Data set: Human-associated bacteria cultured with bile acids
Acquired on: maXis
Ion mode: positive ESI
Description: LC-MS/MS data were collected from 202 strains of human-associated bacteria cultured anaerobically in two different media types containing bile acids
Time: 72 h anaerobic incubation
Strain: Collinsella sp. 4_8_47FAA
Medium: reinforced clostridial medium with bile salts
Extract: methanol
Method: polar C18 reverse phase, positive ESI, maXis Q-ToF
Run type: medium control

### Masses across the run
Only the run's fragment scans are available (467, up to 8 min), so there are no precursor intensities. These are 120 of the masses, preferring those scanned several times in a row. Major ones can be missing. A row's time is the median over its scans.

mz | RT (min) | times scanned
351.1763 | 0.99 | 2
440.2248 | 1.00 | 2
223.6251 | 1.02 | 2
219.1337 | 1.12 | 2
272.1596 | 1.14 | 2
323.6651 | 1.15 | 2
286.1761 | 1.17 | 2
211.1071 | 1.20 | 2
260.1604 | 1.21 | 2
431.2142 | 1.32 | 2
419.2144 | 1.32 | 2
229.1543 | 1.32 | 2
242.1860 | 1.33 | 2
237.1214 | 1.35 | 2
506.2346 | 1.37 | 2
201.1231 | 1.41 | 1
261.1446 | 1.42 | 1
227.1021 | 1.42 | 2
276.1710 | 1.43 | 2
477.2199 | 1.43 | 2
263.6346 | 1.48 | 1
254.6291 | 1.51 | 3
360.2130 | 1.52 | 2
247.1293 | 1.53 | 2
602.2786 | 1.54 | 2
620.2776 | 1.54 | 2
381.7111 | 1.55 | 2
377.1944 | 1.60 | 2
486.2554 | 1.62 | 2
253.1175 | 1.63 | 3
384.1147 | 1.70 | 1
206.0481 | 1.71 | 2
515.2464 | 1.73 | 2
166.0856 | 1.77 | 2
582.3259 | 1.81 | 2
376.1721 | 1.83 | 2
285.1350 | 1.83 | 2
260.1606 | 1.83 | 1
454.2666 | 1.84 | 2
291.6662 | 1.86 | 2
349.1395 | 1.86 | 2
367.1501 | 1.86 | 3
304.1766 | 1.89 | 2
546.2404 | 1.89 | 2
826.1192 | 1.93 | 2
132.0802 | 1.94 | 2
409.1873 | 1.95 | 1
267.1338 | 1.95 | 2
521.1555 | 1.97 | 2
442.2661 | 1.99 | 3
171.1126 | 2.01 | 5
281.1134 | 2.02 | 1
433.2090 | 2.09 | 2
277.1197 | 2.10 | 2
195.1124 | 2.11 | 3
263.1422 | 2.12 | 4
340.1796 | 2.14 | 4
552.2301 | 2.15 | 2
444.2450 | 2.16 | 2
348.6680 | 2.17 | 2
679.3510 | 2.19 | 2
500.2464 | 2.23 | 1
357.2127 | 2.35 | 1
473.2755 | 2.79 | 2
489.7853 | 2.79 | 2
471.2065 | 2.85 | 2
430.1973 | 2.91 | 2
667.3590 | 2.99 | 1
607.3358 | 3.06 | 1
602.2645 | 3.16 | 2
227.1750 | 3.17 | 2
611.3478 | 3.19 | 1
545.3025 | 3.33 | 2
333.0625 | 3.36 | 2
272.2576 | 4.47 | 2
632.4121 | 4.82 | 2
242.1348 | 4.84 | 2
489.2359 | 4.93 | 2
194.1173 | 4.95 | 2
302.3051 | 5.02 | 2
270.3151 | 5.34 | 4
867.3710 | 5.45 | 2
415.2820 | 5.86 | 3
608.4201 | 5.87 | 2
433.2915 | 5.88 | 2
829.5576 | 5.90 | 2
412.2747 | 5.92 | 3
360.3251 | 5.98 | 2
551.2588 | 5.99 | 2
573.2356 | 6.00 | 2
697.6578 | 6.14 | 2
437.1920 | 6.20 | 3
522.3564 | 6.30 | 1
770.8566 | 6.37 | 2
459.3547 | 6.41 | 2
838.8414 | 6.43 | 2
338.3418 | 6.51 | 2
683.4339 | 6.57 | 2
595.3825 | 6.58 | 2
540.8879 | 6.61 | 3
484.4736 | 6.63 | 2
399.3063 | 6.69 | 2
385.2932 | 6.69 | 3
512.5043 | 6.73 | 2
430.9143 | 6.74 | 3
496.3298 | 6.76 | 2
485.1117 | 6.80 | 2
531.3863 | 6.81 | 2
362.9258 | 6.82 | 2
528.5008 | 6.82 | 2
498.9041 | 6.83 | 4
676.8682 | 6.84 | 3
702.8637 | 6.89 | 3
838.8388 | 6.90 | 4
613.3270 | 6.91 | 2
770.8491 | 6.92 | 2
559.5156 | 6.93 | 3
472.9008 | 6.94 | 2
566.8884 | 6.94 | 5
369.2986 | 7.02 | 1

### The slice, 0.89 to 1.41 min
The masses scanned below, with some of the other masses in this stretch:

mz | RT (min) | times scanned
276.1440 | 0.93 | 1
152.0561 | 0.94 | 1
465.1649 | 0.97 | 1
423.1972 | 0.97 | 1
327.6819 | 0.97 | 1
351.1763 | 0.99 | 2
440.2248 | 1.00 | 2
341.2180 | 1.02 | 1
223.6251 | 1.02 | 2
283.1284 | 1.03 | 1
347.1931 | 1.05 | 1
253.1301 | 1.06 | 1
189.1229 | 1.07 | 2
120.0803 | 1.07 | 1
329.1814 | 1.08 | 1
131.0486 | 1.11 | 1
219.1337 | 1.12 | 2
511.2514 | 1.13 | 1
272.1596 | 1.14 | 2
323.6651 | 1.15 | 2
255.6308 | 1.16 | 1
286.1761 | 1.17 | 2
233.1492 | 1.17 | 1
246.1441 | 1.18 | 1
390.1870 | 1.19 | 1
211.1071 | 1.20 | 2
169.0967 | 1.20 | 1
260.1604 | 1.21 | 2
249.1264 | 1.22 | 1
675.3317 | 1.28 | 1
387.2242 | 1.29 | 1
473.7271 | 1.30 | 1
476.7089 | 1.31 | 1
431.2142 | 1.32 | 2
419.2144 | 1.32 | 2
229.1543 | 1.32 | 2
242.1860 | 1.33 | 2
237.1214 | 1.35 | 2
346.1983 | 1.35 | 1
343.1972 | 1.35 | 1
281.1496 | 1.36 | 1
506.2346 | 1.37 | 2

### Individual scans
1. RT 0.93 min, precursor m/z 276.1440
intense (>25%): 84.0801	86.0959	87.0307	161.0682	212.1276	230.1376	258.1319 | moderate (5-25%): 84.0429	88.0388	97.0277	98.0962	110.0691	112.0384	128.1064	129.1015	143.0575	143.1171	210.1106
The ion is C12H22NO6+. (p = 0.98). Class: Carboxylic acids and derivatives.
Peaks:
- 230.1376 = C11H20NO4+ (loss of CH2O2)
- 212.1276 = C11H18NO3+ (loss of CH2O2 + H2O)
- 128.1064 = C7H14NO+
- 112.0384 = C5H6NO2+
- 98.0962 = C6H12N+
- 97.0277 = C5H5O2+
- 88.0388 = C3H6NO2+
- 86.0959 = C5H12N+
- 84.0801 = C5H10N+
Possible structures for C12H23NO7 [M+H-H2O]+ (probability):
- 0.48 CC(C)CC(NC(C=O)C(O)C(O)C(O)CO)C(=O)O
- 0.06 CC(C)CC(NCC(=O)C(O)C(O)C(O)CO)C(=O)O
- 0.46 not listed

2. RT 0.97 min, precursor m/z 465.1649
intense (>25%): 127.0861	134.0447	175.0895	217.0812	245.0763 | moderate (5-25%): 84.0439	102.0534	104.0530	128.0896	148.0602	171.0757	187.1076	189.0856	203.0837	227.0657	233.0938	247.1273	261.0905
Likely formula C17H28N4O9S ([M+H]+, ion C17H29N4O9S+). (p = 0.99). Class: Polypeptides.
Peaks:
- 261.0905 = C10H17N2O4S+
- 245.0763 = C9H13N2O6+
- 227.0657 = C9H11N2O5+
- 217.0812 = C8H13N2O5+
- 203.0837 = C8H15N2O2S+
- 187.1076 = C8H15N2O3+
- 175.0895 = C7H15N2OS+
- 171.0757 = C7H11N2O3+
- 148.0602 = C5H10NO4+
- 134.0447 = C4H8NO4+
- 127.0861 = C6H11N2O+
- 104.0530 = C4H10NS+
- 84.0439 = C4H6NO+
Possible structures for C17H28N4O9S [M+H]+ (probability):
- 0.22 CSCCC(NC(=O)C(C)N)C(=O)NC(CCC(=O)O)C(=O)NC(CC(=O)O)C(=O)O (in silico)
- 0.78 not listed

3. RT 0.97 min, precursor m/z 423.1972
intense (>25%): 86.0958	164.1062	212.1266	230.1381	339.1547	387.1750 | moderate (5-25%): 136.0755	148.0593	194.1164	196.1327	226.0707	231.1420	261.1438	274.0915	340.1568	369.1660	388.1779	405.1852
Likely formula C17H30N2O10 ([M+H]+, ion C17H31N2O10+). (p = 0.94). Class: Carboxylic acids and derivatives.
Peaks:
- 405.1852 = C17H29N2O9+ (loss of H2O)
- 387.1750 = C17H27N2O8+ (loss of 2 H2O)
- 369.1660 = C17H25N2O7+ (loss of 3 H2O)
- 339.1547 = C16H23N2O6+
- 274.0915 = C11H16NO7+
- 261.1438 = C11H21N2O5+
- 230.1381 = C11H20NO4+
- 226.0707 = C10H12NO5+
- 196.1327 = C11H18NO2+
- 194.1164 = C11H16NO2+
- 164.1062 = C10H14NO+
- 136.0755 = C8H10NO+
- 86.0958 = C5H12N+
Possible structures for C17H30N2O10 [M+H]+ (probability):
- 0.14 N-Fructosyl isoleucylglutamate, CCC(C)C(NCC1(O)OCC(O)C(O)C1O)C(=O)NC(CCC(=O)O)C(=O)O
- 0.10 CC(C)CC(NCC(=O)C(O)C(O)C(O)CO)C(=O)NC(CCC(=O)O)C(=O)O (in silico)
- 0.76 not listed

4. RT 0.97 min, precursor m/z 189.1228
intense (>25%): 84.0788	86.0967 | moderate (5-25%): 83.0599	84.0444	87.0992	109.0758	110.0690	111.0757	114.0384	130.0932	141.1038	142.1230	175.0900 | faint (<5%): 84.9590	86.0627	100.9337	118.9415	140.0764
Likely formula C8H16N2O3 ([M+H]+, ion C8H17N2O3+). (p = 0.95). Class: Carboxylic acids and derivatives.
Peaks:
- 109.0758 = C6H9N2+
- 86.0967 = C5H12N+
- 84.0444 = C4H6NO+
- 83.0599 = C4H7N2+
Possible structures for C8H16N2O3 [M+H]+ (probability):
- 0.09 CCCNC(C)C(=O)NCC(=O)O (in silico)
- 0.03 2-[2-(propan-2-ylamino)propanoylamino]acetic acid, CC(C)NC(C)C(=O)NCC(=O)O
- 0.88 not listed

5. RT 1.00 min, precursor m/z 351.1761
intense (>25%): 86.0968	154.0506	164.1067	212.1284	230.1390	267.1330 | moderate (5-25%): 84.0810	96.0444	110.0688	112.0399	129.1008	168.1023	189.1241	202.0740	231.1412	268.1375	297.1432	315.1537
Likely formula C14H26N2O8 ([M+H]+, ion C14H27N2O8+). (p = 0.96). Class: Carboxylic acids and derivatives.
Peaks:
- 315.1537 = C14H23N2O6+ (loss of 2 H2O)
- 297.1432 = C14H21N2O5+ (loss of 3 H2O)
- 267.1330 = C13H19N2O4+
- 230.1390 = C11H20NO4+
- 212.1284 = C11H18NO3+
- 202.0740 = C11H10N2O2+•
- 189.1241 = C8H17N2O3+
- 168.1023 = C9H14NO2+
- 164.1067 = C10H14NO+
- 154.0506 = C7H8NO3+
- 112.0399 = C5H6NO2+
- 96.0444 = C5H6NO+
- 86.0968 = C5H12N+
- 84.0810 = C5H10N+
Possible structures for C14H26N2O8 [M+H]+ (probability):
- 0.10 CC(C)CC(NCC(=O)C(O)C(O)C(O)CO)C(=O)NCC(=O)O (in silico)
- 0.04 CCC(C)C(NCC(=O)C(O)C(O)C(O)CO)C(=O)NCC(=O)O (in silico)
- 0.86 not listed

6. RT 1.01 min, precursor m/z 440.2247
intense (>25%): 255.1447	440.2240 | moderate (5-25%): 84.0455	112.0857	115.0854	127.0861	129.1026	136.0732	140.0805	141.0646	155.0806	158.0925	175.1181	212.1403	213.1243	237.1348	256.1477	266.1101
Likely formula C18H29N7O6 ([M+H]+, ion C18H30N7O6+). (p = 0.90). Class: Polypeptides.
Peaks:
- 440.2240 = C18H30N7O6+ precursor
- 266.1101 = C7H16N5O6+
- 255.1447 = C11H19N4O3+
- 237.1348 = C11H17N4O2+
- 213.1243 = C10H17N2O3+
- 175.1181 = C6H15N4O2+
- 158.0925 = C6H12N3O2+
- 155.0806 = C7H11N2O2+
- 129.1026 = C6H13N2O+
- 127.0861 = C6H11N2O+
Possible structures for C18H29N7O6 [M+H]+ (probability):
- 0.16 N=C(N)NCCCC(NC(=O)C1CCCN1C(=O)CNC(=O)C1CCC(=O)N1)C(=O)O (in silico)
- 0.84 not listed

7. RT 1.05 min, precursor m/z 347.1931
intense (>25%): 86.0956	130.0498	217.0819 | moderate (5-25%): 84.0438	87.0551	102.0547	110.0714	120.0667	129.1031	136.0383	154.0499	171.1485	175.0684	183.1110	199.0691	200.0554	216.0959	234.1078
Likely formula C14H26N4O6 ([M+H]+, ion C14H27N4O6+). (p = 0.99). Class: Polypeptides.
Peaks:
- 234.1078 = C8H16N3O5+
- 217.0819 = C8H13N2O5+
- 200.0554 = C8H10NO5+
- 171.1485 = C9H19N2O+
- 154.0499 = C7H8NO3+
- 130.0498 = C5H8NO3+
- 129.1031 = C6H13N2O+
- 110.0714 = C5H8N3+
- 102.0547 = C4H8NO2+
- 87.0551 = C3H7N2O+
- 86.0956 = C5H12N+
- 84.0438 = C4H6NO+
Possible structures for C14H26N4O6 [M+H]+ (probability):
- 0.11 Ile-Asn-Thr, CCC(C)C(N)C(=O)NC(CC(N)=O)C(=O)NC(C(=O)O)C(C)O
- 0.09 Leu-Asn-Thr, CC(C)CC(N)C(=O)NC(CC(N)=O)C(=O)NC(C(=O)O)C(C)O
- 0.80 not listed

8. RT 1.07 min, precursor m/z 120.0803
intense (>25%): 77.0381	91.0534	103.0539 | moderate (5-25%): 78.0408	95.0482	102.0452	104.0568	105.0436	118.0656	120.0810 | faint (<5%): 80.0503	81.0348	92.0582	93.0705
The ion is C8H10N+. Possibly formed in the source. (p = 1.00).
Peaks:
- 120.0810 = C8H10N+ precursor
- 103.0539 = C8H7+ (loss of NH3)
- 91.0534 = C7H7+ (loss of CH3N)
- 77.0381 = C6H5+ (loss of C2H5N)

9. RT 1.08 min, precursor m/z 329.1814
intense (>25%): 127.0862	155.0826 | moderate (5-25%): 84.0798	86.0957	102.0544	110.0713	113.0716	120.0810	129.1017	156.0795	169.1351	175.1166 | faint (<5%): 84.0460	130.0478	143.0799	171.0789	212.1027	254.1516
Comes out with scan 7, and together they fit one molecule, C14H26N4O6, as [M+H]+ there and [M+H-H2O]+ here. The ion is then C14H25N4O5+.
Peaks:
- 129.1017 = C6H13N2O+
- 127.0862 = C6H11N2O+
- 120.0810 = C8H10N+
- 113.0716 = C5H9N2O+
- 110.0713 = C5H8N3+
- 102.0544 = C4H8NO2+
- 86.0957 = C5H12N+
- 84.0798 = C5H10N+
Possible structures for C14H24N4O5 [M+H]+ (probability):
- 0.13 CC(C)C(NC(=O)C1CCCN1C(=O)CN)C(=O)NCC(=O)O (in silico)
- 0.87 not listed

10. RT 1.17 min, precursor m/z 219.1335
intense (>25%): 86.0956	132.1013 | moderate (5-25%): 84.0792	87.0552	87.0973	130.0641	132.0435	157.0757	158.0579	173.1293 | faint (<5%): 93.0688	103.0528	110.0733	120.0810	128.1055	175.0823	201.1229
Likely formula C9H18N2O4 ([M+H]+, ion C9H19N2O4+). (p = 0.96). Class: Carboxylic acids and derivatives.
Peaks:
- 173.1293 = C8H17N2O2+ (loss of CH2O2)
- 132.1013 = C6H14NO2+ (loss of C3H5NO2)
- 87.0552 = C3H7N2O+
- 86.0956 = C5H12N+

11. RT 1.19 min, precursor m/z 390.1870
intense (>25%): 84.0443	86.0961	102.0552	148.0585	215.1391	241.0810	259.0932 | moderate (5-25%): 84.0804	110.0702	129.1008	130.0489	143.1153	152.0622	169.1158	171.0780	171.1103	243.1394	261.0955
Likely formula C16H27N3O8 ([M+H]+, ion C16H28N3O8+). (p = 0.96). Class: Polypeptides.
Peaks:
- 259.0932 = C10H15N2O6+
- 241.0810 = C10H13N2O5+
- 215.1391 = C10H19N2O3+
- 130.0489 = C5H8NO3+
- 102.0552 = C4H8NO2+
- 86.0961 = C5H12N+
- 84.0804 = C5H10N+
- 84.0443 = C4H6NO+
Possible structures for C16H27N3O8 [M+H]+ (probability):
- 0.08 Ile-Glu-Glu, CCC(C)C(N)C(=O)NC(CCC(=O)O)C(=O)NC(CCC(=O)O)C(=O)O
- 0.06 Leu-Glu-Glu, CC(C)CC(N)C(=O)NC(CCC(=O)O)C(=O)NC(CCC(=O)O)C(=O)O
- 0.86 not listed

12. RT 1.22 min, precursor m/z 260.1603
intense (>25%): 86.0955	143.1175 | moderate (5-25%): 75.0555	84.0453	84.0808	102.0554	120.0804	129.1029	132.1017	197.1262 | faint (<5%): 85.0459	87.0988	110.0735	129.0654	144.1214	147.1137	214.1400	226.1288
Likely formula C11H21N3O4 ([M+H]+, ion C11H22N3O4+). (p = 0.97). Class: Carboxylic acids and derivatives.
Peaks:
- 147.1137 = C6H15N2O2+
- 143.1175 = C7H15N2O+
- 132.1017 = C6H14NO2+
- 129.1029 = C6H13N2O+
- 120.0804 = C8H10N+
- 102.0554 = C4H8NO2+
- 86.0955 = C5H12N+
- 84.0808 = C5H10N+
- 84.0453 = C4H6NO+
- 75.0555 = C2H7N2O+
Possible structures for C11H21N3O4 [M+H]+ (probability):
- 0.09 Gly-Ile-Ala, CCC(C)C(NC(=O)CN)C(=O)NC(C)C(=O)O
- 0.06 Gly-Ala-Ile, CCC(C)C(NC(=O)C(C)NC(=O)CN)C(=O)O
- 0.04 Ala-Gly-Ile, CCC(C)C(NC(=O)CNC(=O)C(C)N)C(=O)O
- 0.03 Gly-Leu-Ala, CC(C)CC(NC(=O)CN)C(=O)NC(C)C(=O)O
- 0.78 not listed

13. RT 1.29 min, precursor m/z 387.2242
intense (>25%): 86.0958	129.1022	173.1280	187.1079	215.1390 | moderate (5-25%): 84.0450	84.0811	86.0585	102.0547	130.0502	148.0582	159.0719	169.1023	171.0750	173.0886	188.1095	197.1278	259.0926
Ion formula probably C17H31N4O6+. (p = 0.67).
Peaks:
- 259.0926 = C10H15N2O6+
- 215.1390 = C10H19N2O3+
- 197.1278 = C10H17N2O2+
- 187.1079 = C8H15N2O3+
- 173.1280 = C8H17N2O2+
- 130.0502 = C5H8NO3+
- 129.1022 = C6H13N2O+
- 102.0547 = C4H8NO2+
- 86.0958 = C5H12N+
- 84.0811 = C5H10N+
- 84.0450 = C4H6NO+

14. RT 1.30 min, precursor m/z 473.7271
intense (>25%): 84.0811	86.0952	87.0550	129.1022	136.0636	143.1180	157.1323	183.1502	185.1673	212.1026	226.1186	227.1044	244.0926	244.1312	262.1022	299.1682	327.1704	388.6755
Fragments with one fitting formula: 143.1180 C7H15N2O+, 87.0550 C3H7N2O+, 84.0811 C5H10N+. No confident formula. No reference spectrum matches.

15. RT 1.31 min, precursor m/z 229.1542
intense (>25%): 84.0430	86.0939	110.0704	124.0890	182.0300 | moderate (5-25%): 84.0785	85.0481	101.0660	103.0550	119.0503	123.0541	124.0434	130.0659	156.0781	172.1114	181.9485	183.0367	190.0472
Ion formula probably C11H21N2O3+. This scan alone may not settle the call. Much of the strong signal is not assigned to this ion.

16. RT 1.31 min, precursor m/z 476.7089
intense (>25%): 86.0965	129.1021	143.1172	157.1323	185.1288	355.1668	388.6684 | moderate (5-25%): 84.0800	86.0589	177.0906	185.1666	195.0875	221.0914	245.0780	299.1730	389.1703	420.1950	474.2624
Fragments with one fitting formula: 86.0965 C5H12N+, 84.0800 C5H10N+. No confident formula. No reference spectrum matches.

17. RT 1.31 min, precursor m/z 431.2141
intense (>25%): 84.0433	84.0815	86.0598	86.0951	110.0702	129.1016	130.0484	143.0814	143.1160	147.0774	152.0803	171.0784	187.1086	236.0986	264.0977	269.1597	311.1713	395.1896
Ion formula probably C18H31N4O8+. This spectrum alone may not be enough to confirm it. (p = 0.58).
Peaks:
- 264.0977 = C14H16O5+•
- 187.1086 = C8H15N2O3+
- 171.0784 = C10H9N3+•
- 143.0814 = C6H11N2O2+
- 129.1016 = C6H13N2O+
- 86.0598 = C4H8NO+
- 84.0815 = C5H10N+

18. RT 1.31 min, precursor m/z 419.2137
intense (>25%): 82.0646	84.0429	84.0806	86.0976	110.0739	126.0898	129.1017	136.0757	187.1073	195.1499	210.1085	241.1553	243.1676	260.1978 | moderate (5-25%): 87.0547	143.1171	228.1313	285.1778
Fragments with one fitting formula: 87.0547 C3H7N2O+, 84.0806 C5H10N+, 82.0646 C5H8N+. No confident formula. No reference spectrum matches.

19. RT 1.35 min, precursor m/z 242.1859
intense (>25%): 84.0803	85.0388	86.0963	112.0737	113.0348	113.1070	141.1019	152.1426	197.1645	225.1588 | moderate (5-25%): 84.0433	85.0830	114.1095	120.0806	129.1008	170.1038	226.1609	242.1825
Likely formula C12H23N3O2 ([M+H]+, ion C12H24N3O2+). (p = 0.85). Class: Carboxylic acids and derivatives.
Peaks:
- 225.1588 = C12H21N2O2+ (loss of NH3)
- 197.1645 = C11H21N2O+ (loss of CH3NO)
- 152.1426 = C10H18N+ (loss of C2H6N2O2)
- 141.1019 = C7H13N2O+
- 120.0806 = C8H10N+
- 113.1070 = C6H13N2+
- 113.0348 = C4H5N2O2+
- 86.0963 = C5H12N+
- 85.0388 = C3H5N2O+
- 84.0803 = C5H10N+
Possible structures for C12H23N3O2 [M+H]+ (probability):
- 0.27 3-(4-aminobutyl)-6-(2-methylpropyl)piperazine-2,5-dione, CC(C)CC1NC(=O)C(CCCCN)NC1=O
- 0.08 3-(4-aminobutyl)-6-[(2S)-butan-2-yl]piperazine-2,5-dione, CCC(C)C1NC(=O)C(CCCCN)NC1=O (in silico)
- 0.65 not listed

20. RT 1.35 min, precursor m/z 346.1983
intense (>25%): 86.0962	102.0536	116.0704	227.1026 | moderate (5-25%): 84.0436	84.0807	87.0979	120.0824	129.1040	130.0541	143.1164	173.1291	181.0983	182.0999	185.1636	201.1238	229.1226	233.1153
Likely formula C15H27N3O6 ([M+H]+, ion C15H28N3O6+). (p = 0.89).
Peaks:
- 227.1026 = C10H15N2O4+
- 201.1238 = C9H17N2O3+
- 173.1291 = C8H17N2O2+
- 116.0704 = C5H10NO2+
- 86.0962 = C5H12N+
- 84.0807 = C5H10N+
- 84.0436 = C4H6NO+

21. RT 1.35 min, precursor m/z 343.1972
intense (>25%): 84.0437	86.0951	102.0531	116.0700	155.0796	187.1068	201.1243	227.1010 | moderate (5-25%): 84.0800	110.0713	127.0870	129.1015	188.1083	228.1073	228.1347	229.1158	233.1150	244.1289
Likely formula C15H26N4O5 ([M+H]+, ion C15H27N4O5+). (p = 0.74).
Peaks:
- 244.1289 = C10H18N3O4+ (loss of C5H9NO)
- 228.1347 = C10H18N3O3+
- 201.1243 = C9H17N2O3+
- 187.1068 = C8H15N2O3+
- 129.1015 = C6H13N2O+
- 127.0870 = C6H11N2O+
- 116.0700 = C5H10NO2+
- 110.0713 = C5H8N3+
- 84.0800 = C5H10N+
- 84.0437 = C4H6NO+

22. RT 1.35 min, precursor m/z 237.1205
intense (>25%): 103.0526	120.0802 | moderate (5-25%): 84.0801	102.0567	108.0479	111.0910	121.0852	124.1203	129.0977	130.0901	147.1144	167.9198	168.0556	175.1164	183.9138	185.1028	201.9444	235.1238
Fragments with one fitting formula: 111.0910 C6H11N2+, 84.0801 C5H10N+. No confident formula. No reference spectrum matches.

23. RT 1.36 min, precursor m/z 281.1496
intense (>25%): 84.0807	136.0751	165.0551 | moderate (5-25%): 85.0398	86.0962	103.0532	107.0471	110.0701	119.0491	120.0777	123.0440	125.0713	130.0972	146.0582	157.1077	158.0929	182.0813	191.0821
Likely formula C14H20N2O4 ([M+H]+, ion C14H21N2O4+). This scan alone may not settle the call. (p = 0.85).
Peaks:
- 191.0821 = C10H11N2O2+ (loss of C4H10O2)
- 182.0813 = C9H12NO3+ (loss of C5H9NO)
- 165.0551 = C9H9O3+
- 136.0751 = C8H10NO+
- 125.0713 = C6H9N2O+
- 123.0440 = C7H7O2+
- 119.0491 = C8H7O+
- 86.0962 = C5H12N+
- 85.0398 = C3H5N2O+
- 84.0807 = C5H10N+
Possible structures for C14H20N2O4 [M+H]+ (probability):
- 0.12 CC(C)(N)CC(=O)NC(Cc1ccc(O)cc1)C(=O)O
- 0.09 2-(5-aminopentanoylamino)-3-(4-hydroxyphenyl)propanoic acid, NCCCCC(=O)NC(Cc1ccc(O)cc1)C(=O)O
- 0.04 CC(C)(CN)C(=O)NC(Cc1ccc(O)cc1)C(=O)O
- 0.04 2-(3-aminopentanoylamino)-3-(4-hydroxyphenyl)propanoic acid, CCC(N)CC(=O)NC(Cc1ccc(O)cc1)C(=O)O
- 0.04 2-(4-aminopentanoylamino)-3-(4-hydroxyphenyl)propanoic acid, CC(N)CCC(=O)NC(Cc1ccc(O)cc1)C(=O)O
- 0.67 not listed

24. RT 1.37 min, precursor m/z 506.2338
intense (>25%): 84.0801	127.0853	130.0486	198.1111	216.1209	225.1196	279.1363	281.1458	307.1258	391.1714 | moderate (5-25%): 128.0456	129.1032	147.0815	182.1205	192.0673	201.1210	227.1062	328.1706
Ion formula probably C21H36N3O11+. This scan alone may not settle the call. (p = 0.78).
Peaks:
- 391.1714 = C16H27N2O9+
- 328.1706 = C11H26N3O8+
- 279.1363 = C19H19O2+
- 227.1062 = C15H15O2+
- 192.0673 = C13H8N2+•
- 129.1032 = C6H13N2O+
- 128.0456 = C4H6N3O2+
- 84.0801 = C5H10N+

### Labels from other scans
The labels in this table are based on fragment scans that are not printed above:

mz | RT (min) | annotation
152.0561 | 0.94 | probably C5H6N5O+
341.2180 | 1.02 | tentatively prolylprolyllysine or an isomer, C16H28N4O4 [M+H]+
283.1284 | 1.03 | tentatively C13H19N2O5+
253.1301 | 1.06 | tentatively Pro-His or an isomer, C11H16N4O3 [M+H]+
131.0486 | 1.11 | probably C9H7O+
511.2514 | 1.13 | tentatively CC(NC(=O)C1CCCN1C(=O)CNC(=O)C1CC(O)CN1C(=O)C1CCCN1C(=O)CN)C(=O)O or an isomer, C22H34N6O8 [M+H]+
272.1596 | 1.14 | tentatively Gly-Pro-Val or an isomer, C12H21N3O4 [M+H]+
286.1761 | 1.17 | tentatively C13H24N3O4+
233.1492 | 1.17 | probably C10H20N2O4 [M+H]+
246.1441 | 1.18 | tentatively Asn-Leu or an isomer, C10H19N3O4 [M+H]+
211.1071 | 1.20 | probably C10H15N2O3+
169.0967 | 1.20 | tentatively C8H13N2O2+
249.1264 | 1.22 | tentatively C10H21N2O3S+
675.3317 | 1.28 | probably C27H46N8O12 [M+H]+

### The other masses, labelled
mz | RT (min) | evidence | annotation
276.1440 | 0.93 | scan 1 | C12H22NO6+
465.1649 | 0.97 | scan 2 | probably C17H28N4O9S [M+H]+
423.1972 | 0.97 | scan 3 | probably C17H30N2O10 [M+H]+
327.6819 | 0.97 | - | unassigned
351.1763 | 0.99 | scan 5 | probably C14H26N2O8 [M+H]+
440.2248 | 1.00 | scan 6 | probably C18H29N7O6 [M+H]+
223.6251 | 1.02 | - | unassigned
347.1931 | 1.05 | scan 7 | probably C14H26N4O6 [M+H]+
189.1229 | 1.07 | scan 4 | probably C8H16N2O3 [M+H]+
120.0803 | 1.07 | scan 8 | C8H10N+
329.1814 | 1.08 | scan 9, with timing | probably [M+H-H2O]+ of the molecule that gives 347.1931 (C14H26N4O6)
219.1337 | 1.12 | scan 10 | probably C9H18N2O4 [M+H]+
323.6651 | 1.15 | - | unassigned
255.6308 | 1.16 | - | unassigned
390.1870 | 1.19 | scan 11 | probably C16H27N3O8 [M+H]+
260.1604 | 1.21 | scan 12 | probably C11H21N3O4 [M+H]+
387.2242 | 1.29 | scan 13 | tentatively C17H31N4O6+
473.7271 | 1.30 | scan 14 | unassigned
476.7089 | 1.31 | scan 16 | unassigned
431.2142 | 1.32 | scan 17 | tentatively C18H31N4O8+
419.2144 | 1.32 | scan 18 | unassigned
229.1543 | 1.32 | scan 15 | tentatively C11H21N2O3+ (the spectrum may be mixed)
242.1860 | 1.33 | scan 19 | probably C12H23N3O2 [M+H]+
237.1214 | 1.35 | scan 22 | unassigned
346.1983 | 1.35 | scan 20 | probably C15H27N3O6 [M+H]+
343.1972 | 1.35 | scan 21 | probably C15H26N4O5 [M+H]+
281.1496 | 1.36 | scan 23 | probably C14H20N2O4 [M+H]+
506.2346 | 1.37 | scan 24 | tentatively C21H36N3O11+

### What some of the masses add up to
- At 1.05 min, 2 masses probably come from one molecule, C14H26N4O6: 347.1931 [M+H]+ and 329.1814 [M+H-H2O]+.